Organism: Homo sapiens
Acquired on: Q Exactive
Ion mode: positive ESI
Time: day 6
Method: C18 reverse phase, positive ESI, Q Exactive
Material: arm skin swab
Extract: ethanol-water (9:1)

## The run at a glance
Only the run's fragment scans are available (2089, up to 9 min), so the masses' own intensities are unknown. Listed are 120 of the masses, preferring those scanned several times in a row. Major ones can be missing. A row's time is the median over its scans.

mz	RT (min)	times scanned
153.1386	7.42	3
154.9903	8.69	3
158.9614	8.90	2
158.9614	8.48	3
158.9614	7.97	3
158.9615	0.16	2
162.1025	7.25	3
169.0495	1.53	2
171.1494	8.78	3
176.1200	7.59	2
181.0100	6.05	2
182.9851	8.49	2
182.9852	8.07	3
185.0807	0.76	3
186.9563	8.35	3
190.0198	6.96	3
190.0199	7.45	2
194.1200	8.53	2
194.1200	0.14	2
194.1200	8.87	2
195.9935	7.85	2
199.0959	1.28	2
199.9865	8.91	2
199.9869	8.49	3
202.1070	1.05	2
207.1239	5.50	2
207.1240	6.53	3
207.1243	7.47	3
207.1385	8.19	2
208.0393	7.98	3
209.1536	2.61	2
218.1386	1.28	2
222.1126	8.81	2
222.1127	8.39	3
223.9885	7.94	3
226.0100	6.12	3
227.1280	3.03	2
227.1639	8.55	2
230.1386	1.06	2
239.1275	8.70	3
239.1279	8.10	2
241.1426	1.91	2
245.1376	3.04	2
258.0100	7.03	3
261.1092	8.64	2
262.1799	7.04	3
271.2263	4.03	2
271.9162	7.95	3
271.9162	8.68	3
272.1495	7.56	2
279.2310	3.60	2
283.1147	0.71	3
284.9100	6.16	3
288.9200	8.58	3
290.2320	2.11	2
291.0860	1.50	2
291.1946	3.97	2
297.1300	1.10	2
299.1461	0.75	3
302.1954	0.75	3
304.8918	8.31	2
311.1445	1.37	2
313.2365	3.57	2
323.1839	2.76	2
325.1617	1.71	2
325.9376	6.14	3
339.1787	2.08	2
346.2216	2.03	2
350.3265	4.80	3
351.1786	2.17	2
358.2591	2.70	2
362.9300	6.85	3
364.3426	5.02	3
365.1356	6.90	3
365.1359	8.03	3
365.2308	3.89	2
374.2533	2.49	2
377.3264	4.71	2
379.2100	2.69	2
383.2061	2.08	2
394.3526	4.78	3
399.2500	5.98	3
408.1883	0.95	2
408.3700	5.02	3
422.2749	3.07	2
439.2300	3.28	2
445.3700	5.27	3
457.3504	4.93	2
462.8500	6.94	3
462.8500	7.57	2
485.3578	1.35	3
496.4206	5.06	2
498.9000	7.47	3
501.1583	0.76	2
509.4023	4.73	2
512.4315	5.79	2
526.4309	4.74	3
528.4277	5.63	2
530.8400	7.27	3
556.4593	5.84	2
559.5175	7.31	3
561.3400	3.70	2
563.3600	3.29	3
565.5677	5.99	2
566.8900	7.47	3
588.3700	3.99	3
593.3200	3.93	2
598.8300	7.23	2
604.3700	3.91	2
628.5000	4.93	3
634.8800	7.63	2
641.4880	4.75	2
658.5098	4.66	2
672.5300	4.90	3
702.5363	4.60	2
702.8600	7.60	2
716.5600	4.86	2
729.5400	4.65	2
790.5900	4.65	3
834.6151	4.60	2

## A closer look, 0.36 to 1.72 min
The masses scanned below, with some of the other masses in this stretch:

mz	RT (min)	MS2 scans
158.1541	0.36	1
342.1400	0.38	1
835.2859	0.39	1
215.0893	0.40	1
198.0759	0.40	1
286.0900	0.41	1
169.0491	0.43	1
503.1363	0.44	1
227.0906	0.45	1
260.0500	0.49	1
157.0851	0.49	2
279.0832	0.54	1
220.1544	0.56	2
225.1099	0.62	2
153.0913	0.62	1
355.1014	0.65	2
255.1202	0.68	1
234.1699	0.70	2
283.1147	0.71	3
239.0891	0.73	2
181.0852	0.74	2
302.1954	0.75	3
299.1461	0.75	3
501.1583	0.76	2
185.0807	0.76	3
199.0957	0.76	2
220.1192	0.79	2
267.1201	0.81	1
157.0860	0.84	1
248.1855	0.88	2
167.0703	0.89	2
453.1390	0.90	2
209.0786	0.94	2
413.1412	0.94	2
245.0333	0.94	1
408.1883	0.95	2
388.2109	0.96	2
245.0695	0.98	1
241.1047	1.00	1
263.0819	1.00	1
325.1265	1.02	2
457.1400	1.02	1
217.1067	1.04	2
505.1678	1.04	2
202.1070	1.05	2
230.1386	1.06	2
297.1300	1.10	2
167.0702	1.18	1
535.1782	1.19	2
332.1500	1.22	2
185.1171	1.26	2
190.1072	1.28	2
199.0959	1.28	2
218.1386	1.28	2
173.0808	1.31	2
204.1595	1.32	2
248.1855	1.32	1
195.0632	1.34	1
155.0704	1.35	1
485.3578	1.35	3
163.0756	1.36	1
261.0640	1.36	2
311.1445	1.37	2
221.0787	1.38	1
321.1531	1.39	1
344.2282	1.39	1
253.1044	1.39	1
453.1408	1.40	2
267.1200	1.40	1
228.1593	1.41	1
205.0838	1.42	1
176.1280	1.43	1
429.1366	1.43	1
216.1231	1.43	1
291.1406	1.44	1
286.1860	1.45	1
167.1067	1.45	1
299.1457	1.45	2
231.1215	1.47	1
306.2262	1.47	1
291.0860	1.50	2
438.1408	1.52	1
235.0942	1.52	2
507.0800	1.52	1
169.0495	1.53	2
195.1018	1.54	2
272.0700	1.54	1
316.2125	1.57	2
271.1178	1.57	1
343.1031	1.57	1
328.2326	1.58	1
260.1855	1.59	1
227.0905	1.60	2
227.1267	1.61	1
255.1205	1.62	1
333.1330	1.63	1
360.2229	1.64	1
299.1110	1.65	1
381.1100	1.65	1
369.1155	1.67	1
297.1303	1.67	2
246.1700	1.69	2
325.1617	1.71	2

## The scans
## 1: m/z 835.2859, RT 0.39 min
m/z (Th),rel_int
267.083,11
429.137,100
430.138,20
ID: Ion formula probably C34H52NaO22+. This ion alone may not settle the call. Estimated probability 0.73.
Peaks: 267.083 = C11H16NaO6+

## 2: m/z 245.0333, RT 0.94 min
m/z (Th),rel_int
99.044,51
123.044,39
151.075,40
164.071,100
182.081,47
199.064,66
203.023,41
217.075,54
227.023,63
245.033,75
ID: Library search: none. Formula: undetermined. Losses from the precursor: H2O to 227.023, C2H2O to 203.023. Low-mass fragments fit 99.044 C5H7O2+.

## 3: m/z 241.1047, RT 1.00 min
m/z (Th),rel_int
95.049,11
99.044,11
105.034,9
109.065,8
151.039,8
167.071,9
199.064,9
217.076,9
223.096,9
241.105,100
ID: Ion formula C10H18NaO5+; adduct and structure open. This ion alone may not settle the call. Estimated probability 0.91.
Peaks: 95.049 = C6H7O+; 99.044 = C5H7O2+; 105.034 = C7H5O+; 109.065 = C7H9O+; 167.071 = C9H11O3+; 241.105 = C10H18NaO5+ (precursor)

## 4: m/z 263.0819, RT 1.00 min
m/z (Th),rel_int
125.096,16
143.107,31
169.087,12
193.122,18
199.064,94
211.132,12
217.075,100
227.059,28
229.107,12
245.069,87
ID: Best formula C9H21O4P as [M+K]+; not identified further.
Peaks: 245.069 = C9H19KO3P+ (H2O lost)

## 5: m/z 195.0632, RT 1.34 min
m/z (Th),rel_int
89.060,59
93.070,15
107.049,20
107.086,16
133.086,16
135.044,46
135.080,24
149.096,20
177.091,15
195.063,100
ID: Ion formula probably C8H12NaO4+. This scan alone may not settle the call. Estimated probability 0.77.
Peaks: 89.060 = C4H9O2+; 93.070 = C7H9+; 107.049 = C7H7O+; 135.044 = C8H7O2+; 195.063 = C8H12NaO4+ (precursor)

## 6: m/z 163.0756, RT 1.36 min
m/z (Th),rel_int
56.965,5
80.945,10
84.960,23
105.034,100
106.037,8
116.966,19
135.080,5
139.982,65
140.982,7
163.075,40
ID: Ion formula C10H11O2+; adduct and structure open. May be an in-source fragment.

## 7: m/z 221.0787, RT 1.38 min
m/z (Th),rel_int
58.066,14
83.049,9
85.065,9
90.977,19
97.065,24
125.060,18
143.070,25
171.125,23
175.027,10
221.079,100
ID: C10H14NaO4+; most likely C10H14O4 as [M+Na]+. No structure assigned. This scan alone may not settle the call. Estimated probability 0.70.
Ranked candidates for C10H14O4 [M+Na]+: Guaifenesin, COc1ccccc1OCC(O)CO 0.14; none of these 0.86
Peaks: 83.049 = C5H7O+; 85.065 = C5H9O+; 97.065 = C6H9O+; 125.060 = C7H9O2+ (C3H5NaO2 lost); 143.070 = C7H11O3+ (C3H3NaO lost); 221.079 = C10H14NaO4+ (precursor)

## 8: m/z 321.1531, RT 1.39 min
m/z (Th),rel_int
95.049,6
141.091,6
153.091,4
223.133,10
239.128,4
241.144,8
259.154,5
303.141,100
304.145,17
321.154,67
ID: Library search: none. Ranked ion formulas (unconfirmed): C13H22N4NaO4+, score 0.18.

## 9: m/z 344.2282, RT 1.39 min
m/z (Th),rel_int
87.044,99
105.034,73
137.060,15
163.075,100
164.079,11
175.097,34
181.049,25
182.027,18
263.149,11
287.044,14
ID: [M+NH4]+ of C14H30O8, probably heptaethylene glycol, OCCOCCOCCOCCOCCOCCOCCO. Estimated probability 0.71.
Ranked candidates for C14H30O8 [M+NH4]+: heptaethylene glycol, OCCOCCOCCOCCOCCOCCOCCO 0.71; none of these 0.29
Peaks: 87.044 = C4H7O2+; 105.034 = C7H5O+; 137.060 = C8H9O2+; 163.075 = C10H11O2+; 175.097 = C8H15O4+; 263.149 = C12H23O6+

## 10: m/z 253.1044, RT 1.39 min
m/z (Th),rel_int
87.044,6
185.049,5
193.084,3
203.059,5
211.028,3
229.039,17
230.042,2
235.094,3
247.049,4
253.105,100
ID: C11H18NaO5+; most likely C11H18O5 as [M+Na]+. No structure assigned.

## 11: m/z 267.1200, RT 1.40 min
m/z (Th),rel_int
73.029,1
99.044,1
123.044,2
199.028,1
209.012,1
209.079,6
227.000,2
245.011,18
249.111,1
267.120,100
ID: Ion formula C12H20NaO5+; adduct and structure open. This scan alone may not settle the call.

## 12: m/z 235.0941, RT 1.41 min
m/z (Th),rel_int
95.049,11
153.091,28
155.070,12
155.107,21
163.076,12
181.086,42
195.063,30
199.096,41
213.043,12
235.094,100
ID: C11H16NaO4+; most likely C11H16O4 as [M+Na]+. No structure assigned. This scan alone may not settle the call. Estimated probability 0.86.
Peaks: 95.049 = C6H7O+; 153.091 = C9H13O2+ (C2H3NaO2 lost); 155.070 = C8H11O3+ (C3H5NaO lost); 155.107 = C9H15O2+ (C2HNaO2 lost); 163.076 = C10H11O2+; 181.086 = C10H13O3+ (CH3NaO lost); 195.063 = C8H12NaO4+ (C3H4 lost); 199.096 = C10H15O4+ (CHNa lost); 235.094 = C11H16NaO4+ (precursor)

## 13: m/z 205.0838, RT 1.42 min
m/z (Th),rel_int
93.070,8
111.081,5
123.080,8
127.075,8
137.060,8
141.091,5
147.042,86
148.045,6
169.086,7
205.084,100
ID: Ion formula probably C10H14NaO3+. Estimated probability 0.65.
Ranked candidates for C10H14O3 [M+Na]+: 2,2,6-trimethyl-7,7a-dihydro-3aH-1,3-benzodioxol-4-one, CC1=CC(=O)C2OC(C)(C)OC2C1 0.05; 2,2-dimethyl-4,4a,8,8a-tetrahydro-1,3-benzodioxin-5-one, CC1(C)OCC2C(=O)C=CCC2O1 0.04; 2,2,3a-trimethyl-4,7a-dihydro-1,3-benzodioxol-5-one, CC1(C)OC2C=CC(=O)CC2(C)O1 0.03; none of these 0.88
Peaks: 93.070 = C7H9+; 111.081 = C7H11O+ (C3H3NaO2 lost); 127.075 = C7H11O2+ (C3H3NaO lost); 137.060 = C8H9O2+ (C2H5NaO lost); 141.091 = C8H13O2+ (C2HNaO lost); 147.042 = C7H8NaO2+ (C3H6O lost); 169.086 = C9H13O3+ (CHNa lost); 205.084 = C10H14NaO3+ (precursor)

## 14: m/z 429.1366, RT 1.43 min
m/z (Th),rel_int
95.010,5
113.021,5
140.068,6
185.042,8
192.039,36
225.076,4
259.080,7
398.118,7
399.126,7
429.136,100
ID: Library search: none. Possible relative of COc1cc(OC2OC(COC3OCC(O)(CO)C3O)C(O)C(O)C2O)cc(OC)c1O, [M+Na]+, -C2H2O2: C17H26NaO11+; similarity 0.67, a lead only. Formula: undetermined. Losses from the precursor: CH2O to 399.126.

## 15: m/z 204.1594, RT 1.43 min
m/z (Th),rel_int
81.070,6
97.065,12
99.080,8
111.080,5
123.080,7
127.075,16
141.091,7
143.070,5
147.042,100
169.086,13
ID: C10H22NO3+; most likely C10H18O3 as [M+NH4]+. No structure assigned. Some main peaks are unassigned, so the spectrum may be mixed.

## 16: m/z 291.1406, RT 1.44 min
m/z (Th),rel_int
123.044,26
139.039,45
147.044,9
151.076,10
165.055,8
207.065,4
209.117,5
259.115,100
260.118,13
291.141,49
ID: Ion formula probably C11H24NaO7+. This ion alone may not settle the call. Estimated probability 0.68.
Peaks: 123.044 = C7H7O2+; 139.039 = C7H7O3+; 151.076 = C9H11O2+; 259.115 = C10H20NaO6+ (CH4O lost); 291.141 = C11H24NaO7+ (precursor)

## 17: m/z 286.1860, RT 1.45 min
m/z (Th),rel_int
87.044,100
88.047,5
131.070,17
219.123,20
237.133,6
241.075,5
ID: C11H28NO7+; most likely C11H24O7 as [M+NH4]+. No structure assigned. Estimated probability 0.70.
Ranked candidates for C11H24O7 [M+NH4]+: COC(O)COCCOCCOCCOCCO 0.15; none of these 0.85
Peaks: 87.044 = C4H7O2+; 131.070 = C6H11O3+; 219.123 = C10H19O5+; 237.133 = C10H21O6+

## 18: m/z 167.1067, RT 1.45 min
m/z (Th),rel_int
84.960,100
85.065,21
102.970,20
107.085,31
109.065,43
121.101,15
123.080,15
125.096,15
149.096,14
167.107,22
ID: C10H15O2+; most likely C10H14O2 as [M+H]+. No structure assigned. Estimated probability 0.83.
Peaks: 85.065 = C5H9O+ (C5H6O lost); 107.085 = C8H11+ (C2H4O2 lost); 109.065 = C7H9O+ (C3H6O lost); 149.096 = C10H13O+ (H2O lost); 167.107 = C10H15O2+ (precursor)

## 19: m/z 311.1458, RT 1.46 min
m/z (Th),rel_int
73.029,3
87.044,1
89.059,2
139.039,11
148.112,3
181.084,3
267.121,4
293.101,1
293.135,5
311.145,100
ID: Ion formula probably C14H24NaO6+. This scan alone may not settle the call. Estimated probability 0.77.
Peaks: 73.029 = C3H5O2+; 87.044 = C4H7O2+; 89.059 = C4H9O2+; 139.039 = C7H7O3+; 181.084 = C8H14NaO3+; 267.121 = C12H20NaO5+ (C2H4O lost); 293.135 = C14H22NaO5+ (H2O lost); 311.145 = C14H24NaO6+ (precursor)

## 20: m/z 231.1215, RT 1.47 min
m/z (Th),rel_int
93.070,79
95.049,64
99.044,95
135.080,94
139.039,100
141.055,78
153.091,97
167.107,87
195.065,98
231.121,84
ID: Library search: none. Formula: undetermined. Low-mass fragments fit 93.070 C7H9+.

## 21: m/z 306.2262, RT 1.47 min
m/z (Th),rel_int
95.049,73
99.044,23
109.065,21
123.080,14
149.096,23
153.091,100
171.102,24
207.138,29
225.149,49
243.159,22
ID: Ion formula probably C15H32NO5+. Estimated probability 0.69.
Peaks: 95.049 = C6H7O+; 99.044 = C5H7O2+; 109.065 = C7H9O+; 149.096 = C10H13O+; 153.091 = C9H13O2+; 207.138 = C13H19O2+; 225.149 = C13H21O3+; 243.159 = C13H23O4+

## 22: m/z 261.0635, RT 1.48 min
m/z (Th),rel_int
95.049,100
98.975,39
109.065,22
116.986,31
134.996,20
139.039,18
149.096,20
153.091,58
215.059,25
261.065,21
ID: Likely calcium adduct ion: CaC9H17O6+. Estimated probability 0.55.

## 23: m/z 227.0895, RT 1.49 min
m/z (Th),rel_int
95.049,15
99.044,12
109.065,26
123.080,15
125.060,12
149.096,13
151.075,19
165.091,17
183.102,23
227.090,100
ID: C9H16NaO5+; most likely C9H16O5 as [M+Na]+. No structure assigned. This ion alone may not settle the call. Estimated probability 0.88.
Peaks: 95.049 = C6H7O+; 99.044 = C5H7O2+; 109.065 = C7H9O+; 125.060 = C7H9O2+; 151.075 = C9H11O2+; 227.090 = C9H16NaO5+ (precursor)

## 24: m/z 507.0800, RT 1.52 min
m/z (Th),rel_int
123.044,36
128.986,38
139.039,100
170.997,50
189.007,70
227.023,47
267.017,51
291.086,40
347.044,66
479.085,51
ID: Reads as metal adduct ion. Estimated probability 0.75.

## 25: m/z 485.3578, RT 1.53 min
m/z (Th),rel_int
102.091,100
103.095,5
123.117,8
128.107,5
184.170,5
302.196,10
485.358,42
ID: [M+H]+ of C26H48N2O6, probably CC1(C)CC(OC(=O)CCC(=O)OC2CC(C)(C)N(CCO)C(C)(C)C2)CC(C)(C)N1CCO. Estimated probability 0.72.
Ranked candidates for C26H48N2O6 [M+H]+: CC1(C)CC(OC(=O)CCC(=O)OC2CC(C)(C)N(CCO)C(C)(C)C2)CC(C)(C)N1CCO 0.72; CCON1C(C)(C)CC(OC(=O)CCC(=O)OC2CC(C)(C)N(OCC)C(C)(C)C2)CC1(C)C 0.04; none of these 0.24
Peaks: 102.091 = C5H12NO+; 123.117 = C9H15+; 128.107 = C7H14NO+; 184.170 = C11H22NO+ (*C1CC(C)(C)N(CCO)C(C)(C)C1); 302.196 = C15H28NO5+ (*OC(=O)CCC(=O)OC1CC(C)(C)N(CCO)C(C)(C)C1); 485.358 = C26H49N2O6+ (precursor)

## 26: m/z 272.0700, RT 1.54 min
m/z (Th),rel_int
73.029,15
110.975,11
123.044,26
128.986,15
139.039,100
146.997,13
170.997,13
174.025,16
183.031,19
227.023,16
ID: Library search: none. Ranked ion formulas (unconfirmed): C10H14N3O4S+, score 0.29. Low-mass fragments fit 73.029 C3H5O2+.

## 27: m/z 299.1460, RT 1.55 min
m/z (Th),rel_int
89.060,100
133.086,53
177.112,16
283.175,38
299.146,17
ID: C13H24NaO6+; most likely C13H24O6 as [M+Na]+. No structure assigned. This scan alone may not settle the call. Estimated probability 0.86.
Peaks: 89.060 = C4H9O2+; 133.086 = C6H13O3+; 177.112 = C8H17O4+; 299.146 = C13H24NaO6+ (precursor)

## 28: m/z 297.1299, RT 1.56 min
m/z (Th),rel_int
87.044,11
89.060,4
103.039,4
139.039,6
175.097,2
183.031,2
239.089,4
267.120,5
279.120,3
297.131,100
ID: Ion formula probably C13H22NaO6+. This scan alone may not settle the call. Estimated probability 0.73.
Peaks: 87.044 = C4H7O2+; 89.060 = C4H9O2+; 103.039 = C4H7O3+; 139.039 = C7H7O3+; 175.097 = C8H15O4+; 239.089 = C10H16NaO5+ (C3H6O lost); 267.120 = C12H20NaO5+ (CH2O lost); 279.120 = C13H20NaO5+ (H2O lost); 297.131 = C13H22NaO6+ (precursor)

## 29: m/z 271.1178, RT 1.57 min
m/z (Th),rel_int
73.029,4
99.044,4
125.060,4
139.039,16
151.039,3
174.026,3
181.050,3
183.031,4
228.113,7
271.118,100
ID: C13H19O6+; most likely C13H18O6 as [M+H]+. No structure assigned. This scan alone may not settle the call. Estimated probability 0.76.
Ranked candidates for C13H18O6 [M+H]+: COC(=O)C1=COC(C)C(C=O)C1CC1OCCO1 0.22; none of these 0.78
Peaks: 73.029 = C3H5O2+; 99.044 = C5H7O2+; 125.060 = C7H9O2+; 139.039 = C7H7O3+; 151.039 = C8H7O3+; 181.050 = C9H9O4+ (C4H10O2 lost); 271.118 = C13H19O6+ (precursor)

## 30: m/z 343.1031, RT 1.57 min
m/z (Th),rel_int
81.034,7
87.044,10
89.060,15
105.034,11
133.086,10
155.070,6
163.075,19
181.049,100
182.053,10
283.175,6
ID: [M+H-H2O]+ of C15H20O10; a weak lead is COc1cc(C(=O)OCC2OC(O)C(O)C(O)C2O)cc(OC)c1O or something close to it. Estimated probability 0.55.
Peaks: 81.034 = C5H5O+; 87.044 = C4H7O2+; 89.060 = C4H9O2+; 105.034 = C7H5O+; 133.086 = C6H13O3+; 155.070 = C8H11O3+; 163.075 = C10H11O2+; 181.049 = C9H9O4+

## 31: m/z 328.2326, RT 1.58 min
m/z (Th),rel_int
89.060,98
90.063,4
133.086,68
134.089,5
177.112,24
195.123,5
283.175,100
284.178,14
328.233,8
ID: Tentatively CCOCCOCCOCCOCCOCCOCCO (C14H30O7, [M+NH4]+). Estimated probability 0.63.
Ranked candidates for C14H30O7 [M+NH4]+: CCOCCOCCOCCOCCOCCOCCO 0.63; none of these 0.37
Peaks: 89.060 = C4H9O2+; 133.086 = C6H13O3+; 177.112 = C8H17O4+; 195.123 = C8H19O5+; 283.175 = C12H27O7+ (C2H7N lost); 328.233 = C14H34NO7+ (precursor)

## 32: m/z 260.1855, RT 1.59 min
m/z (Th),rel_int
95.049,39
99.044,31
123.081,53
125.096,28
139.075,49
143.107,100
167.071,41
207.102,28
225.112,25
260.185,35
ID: Ion formula C13H26NO4+; adduct and structure open. This scan alone may not settle the call. Estimated probability 0.96.
Peaks: 95.049 = C6H7O+; 99.044 = C5H7O2+; 139.075 = C8H11O2+; 143.107 = C8H15O2+; 260.185 = C13H26NO4+ (precursor)

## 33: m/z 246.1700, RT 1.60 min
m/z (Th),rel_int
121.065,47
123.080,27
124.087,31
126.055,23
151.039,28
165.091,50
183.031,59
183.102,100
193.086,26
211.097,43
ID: Ion formula probably C12H24NO4+. Estimated probability 0.78.
Peaks: 121.065 = C8H9O+; 165.091 = C10H13O2+; 183.102 = C10H15O3+

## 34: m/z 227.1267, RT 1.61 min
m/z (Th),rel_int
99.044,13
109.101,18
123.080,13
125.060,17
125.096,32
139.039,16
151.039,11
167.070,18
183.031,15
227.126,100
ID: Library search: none. Ranked ion formulas (unconfirmed): C12H19O4+, score 0.66. If C12H19O4+: fragments: 167.070 C9H11O3+, 139.039 C7H7O3+, 125.060 C7H9O2+, 109.101 C8H13+, 99.044 C5H7O2+.

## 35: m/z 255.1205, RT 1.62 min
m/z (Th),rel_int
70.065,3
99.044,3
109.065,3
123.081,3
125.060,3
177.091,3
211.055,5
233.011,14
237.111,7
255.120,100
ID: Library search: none. Formula: undetermined. Losses from the precursor: H2O to 237.111. Low-mass fragments fit 70.065 C4H8N+.

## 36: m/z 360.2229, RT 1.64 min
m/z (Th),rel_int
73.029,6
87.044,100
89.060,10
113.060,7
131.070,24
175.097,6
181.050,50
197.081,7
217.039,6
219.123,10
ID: Ion formula probably C14H34NO9+. Estimated probability 0.58.
Peaks: 73.029 = C3H5O2+; 87.044 = C4H7O2+; 89.060 = C4H9O2+; 113.060 = C6H9O2+; 131.070 = C6H11O3+; 175.097 = C8H15O4+; 181.050 = C9H9O4+; 197.081 = C10H13O4+

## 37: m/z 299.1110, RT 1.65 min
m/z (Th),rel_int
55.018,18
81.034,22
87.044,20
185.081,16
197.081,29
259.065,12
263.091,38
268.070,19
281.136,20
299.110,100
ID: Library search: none. Ranked ion formulas (unconfirmed): C14H19O7+, score 0.56. If right, neutral C14H18O7, [M+H]+. If C14H19O7+: assigned product ions: 263.091 C14H15O5+, 197.081 C10H13O4+, 185.081 C9H13O4+, 87.044 C4H7O2+, 81.034 C5H5O+, 55.018 C3H3O+.

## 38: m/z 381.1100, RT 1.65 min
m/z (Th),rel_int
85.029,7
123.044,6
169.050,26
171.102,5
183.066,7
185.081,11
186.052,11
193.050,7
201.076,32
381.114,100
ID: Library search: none. Ranked ion formulas (unconfirmed): C18H22O7P+, score 0.66. If right, neutral C18H21O7P, [M+H]+. If C18H22O7P+: fragment formulas: 193.050 C10H9O4+, 185.081 C9H13O4+, 183.066 C9H11O4+, 171.102 C9H15O3+, 169.050 C8H9O4+, 123.044 C7H7O2+, 85.029 C4H5O2+.

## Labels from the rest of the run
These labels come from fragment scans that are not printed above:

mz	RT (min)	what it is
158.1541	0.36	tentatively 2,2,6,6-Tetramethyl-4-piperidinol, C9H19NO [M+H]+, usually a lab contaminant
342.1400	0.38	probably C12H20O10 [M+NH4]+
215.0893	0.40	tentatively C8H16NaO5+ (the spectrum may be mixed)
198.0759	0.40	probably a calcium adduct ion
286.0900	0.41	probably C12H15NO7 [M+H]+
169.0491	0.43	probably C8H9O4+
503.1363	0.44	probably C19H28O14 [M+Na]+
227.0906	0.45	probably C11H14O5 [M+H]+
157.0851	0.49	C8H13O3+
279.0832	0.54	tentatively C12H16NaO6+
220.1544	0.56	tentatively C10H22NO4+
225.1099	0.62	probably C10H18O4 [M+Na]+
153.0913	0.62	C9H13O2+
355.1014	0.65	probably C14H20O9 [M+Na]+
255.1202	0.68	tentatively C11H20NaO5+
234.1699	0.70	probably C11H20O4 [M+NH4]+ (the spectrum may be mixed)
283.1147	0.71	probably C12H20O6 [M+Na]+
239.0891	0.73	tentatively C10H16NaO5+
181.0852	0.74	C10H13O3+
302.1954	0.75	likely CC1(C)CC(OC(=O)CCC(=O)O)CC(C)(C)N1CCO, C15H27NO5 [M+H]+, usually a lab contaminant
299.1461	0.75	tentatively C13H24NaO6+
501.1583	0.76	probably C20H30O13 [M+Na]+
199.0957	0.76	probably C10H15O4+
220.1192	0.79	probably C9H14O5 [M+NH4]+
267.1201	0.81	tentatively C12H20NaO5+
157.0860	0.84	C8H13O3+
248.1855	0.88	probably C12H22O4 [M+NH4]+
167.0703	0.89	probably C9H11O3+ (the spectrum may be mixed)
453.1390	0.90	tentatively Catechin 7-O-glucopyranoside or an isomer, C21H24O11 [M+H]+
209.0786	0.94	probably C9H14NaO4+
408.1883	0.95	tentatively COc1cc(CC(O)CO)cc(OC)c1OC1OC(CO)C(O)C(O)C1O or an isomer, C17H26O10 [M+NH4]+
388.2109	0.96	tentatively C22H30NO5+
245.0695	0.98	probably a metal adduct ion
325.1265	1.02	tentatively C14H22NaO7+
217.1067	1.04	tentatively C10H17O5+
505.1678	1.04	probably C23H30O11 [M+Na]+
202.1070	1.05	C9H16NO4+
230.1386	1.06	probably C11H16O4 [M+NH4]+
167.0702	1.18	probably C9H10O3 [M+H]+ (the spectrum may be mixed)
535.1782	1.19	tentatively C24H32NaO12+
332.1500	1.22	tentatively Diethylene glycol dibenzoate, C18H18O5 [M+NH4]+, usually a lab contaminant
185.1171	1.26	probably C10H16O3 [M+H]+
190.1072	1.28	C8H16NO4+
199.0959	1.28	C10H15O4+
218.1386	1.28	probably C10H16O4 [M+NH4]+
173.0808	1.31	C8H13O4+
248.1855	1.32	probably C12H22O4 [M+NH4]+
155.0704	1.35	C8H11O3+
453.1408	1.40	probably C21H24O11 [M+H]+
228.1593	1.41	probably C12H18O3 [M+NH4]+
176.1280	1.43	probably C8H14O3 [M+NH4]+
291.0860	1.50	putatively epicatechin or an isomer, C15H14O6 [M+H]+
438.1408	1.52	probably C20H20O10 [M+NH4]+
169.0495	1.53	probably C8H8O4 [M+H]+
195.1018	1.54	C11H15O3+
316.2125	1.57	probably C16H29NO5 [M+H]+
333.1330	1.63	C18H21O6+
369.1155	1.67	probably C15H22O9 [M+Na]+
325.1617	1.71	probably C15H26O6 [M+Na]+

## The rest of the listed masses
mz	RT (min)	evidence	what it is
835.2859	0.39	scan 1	tentatively C34H52NaO22+
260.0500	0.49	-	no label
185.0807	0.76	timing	probably [M+H-H2O]+ of the molecule that gives 220.1192 (C9H14O5)
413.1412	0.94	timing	probably [M+Na]+ of the molecule that gives 408.1883 (tentatively COc1cc(CC(O)CO)cc(OC)c1OC1OC(CO)C(O)C(O)C1O or an isomer)
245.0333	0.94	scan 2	no label
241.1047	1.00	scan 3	probably C10H18NaO5+
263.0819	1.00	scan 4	probably C9H21O4P [M+K]+
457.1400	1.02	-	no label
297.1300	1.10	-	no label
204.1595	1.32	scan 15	probably C10H18O3 [M+NH4]+ (the spectrum may be mixed)
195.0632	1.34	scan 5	tentatively C8H12NaO4+
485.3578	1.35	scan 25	likely CC1(C)CC(OC(=O)CCC(=O)OC2CC(C)(C)N(CCO)C(C)(C)C2)CC(C)(C)N1CCO, C26H48N2O6 [M+H]+, usually a lab contaminant
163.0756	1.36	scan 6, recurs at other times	probably C10H11O2+ (perhaps background, or a peak's tail)
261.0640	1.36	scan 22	probably a calcium adduct ion
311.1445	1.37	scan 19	tentatively C14H24NaO6+
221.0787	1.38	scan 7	probably C10H14O4 [M+Na]+
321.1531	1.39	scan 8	no label
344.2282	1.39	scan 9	likely heptaethylene glycol, C14H30O8 [M+NH4]+, usually a lab contaminant
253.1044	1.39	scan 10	probably C11H18O5 [M+Na]+
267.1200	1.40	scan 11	probably C12H20NaO5+
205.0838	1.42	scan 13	tentatively C10H14NaO3+
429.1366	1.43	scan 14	no label
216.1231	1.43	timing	probably [M+NH4]+ of the molecule that gives 221.0787 (C10H14O4)
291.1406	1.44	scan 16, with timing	probably [M+Na]+ of the molecule that gives 286.1860 (C11H24O7)
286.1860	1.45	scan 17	probably C11H24O7 [M+NH4]+
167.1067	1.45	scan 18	probably C10H14O2 [M+H]+
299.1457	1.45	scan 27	probably C13H24O6 [M+Na]+
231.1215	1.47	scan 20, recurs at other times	no label (perhaps background, or a peak's tail)
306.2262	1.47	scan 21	tentatively C15H32NO5+
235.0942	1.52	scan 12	probably C11H16O4 [M+Na]+
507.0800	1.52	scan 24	probably a metal adduct ion
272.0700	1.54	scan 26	no label
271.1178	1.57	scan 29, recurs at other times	probably C13H18O6 [M+H]+ (perhaps background, or a peak's tail)
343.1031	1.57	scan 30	tentatively COc1cc(C(=O)OCC2OC(O)C(O)C(O)C2O)cc(OC)c1O or an isomer, C15H20O10 [M+H-H2O]+
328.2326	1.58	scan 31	tentatively CCOCCOCCOCCOCCOCCOCCO, C14H30O7 [M+NH4]+, usually a lab contaminant
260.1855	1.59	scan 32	probably C13H26NO4+
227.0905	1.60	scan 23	probably C9H16O5 [M+Na]+
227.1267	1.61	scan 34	no label
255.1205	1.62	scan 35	no label
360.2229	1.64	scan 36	tentatively C14H34NO9+
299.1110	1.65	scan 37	no label
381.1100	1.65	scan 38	no label
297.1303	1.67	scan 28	tentatively C13H22NaO6+
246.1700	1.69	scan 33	tentatively C12H24NO4+

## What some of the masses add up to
- At 0.79 min, 2 masses probably come from one molecule, C9H14O5: 220.1192 [M+NH4]+ and 185.0807 [M+H-H2O]+.
- At 0.95 min, 2 masses probably come from one molecule, tentatively COc1cc(CC(O)CO)cc(OC)c1OC1OC(CO)C(O)C(O)C1O or an isomer (C17H26O10): 408.1883 [M+NH4]+ and 413.1412 [M+Na]+.
- At 1.38 min, 2 masses probably come from one molecule, C10H14O4: 221.0787 [M+Na]+ and 216.1231 [M+NH4]+.
- At 1.45 min, 2 masses probably come from one molecule, C11H24O7: 286.1860 [M+NH4]+ and 291.1406 [M+Na]+.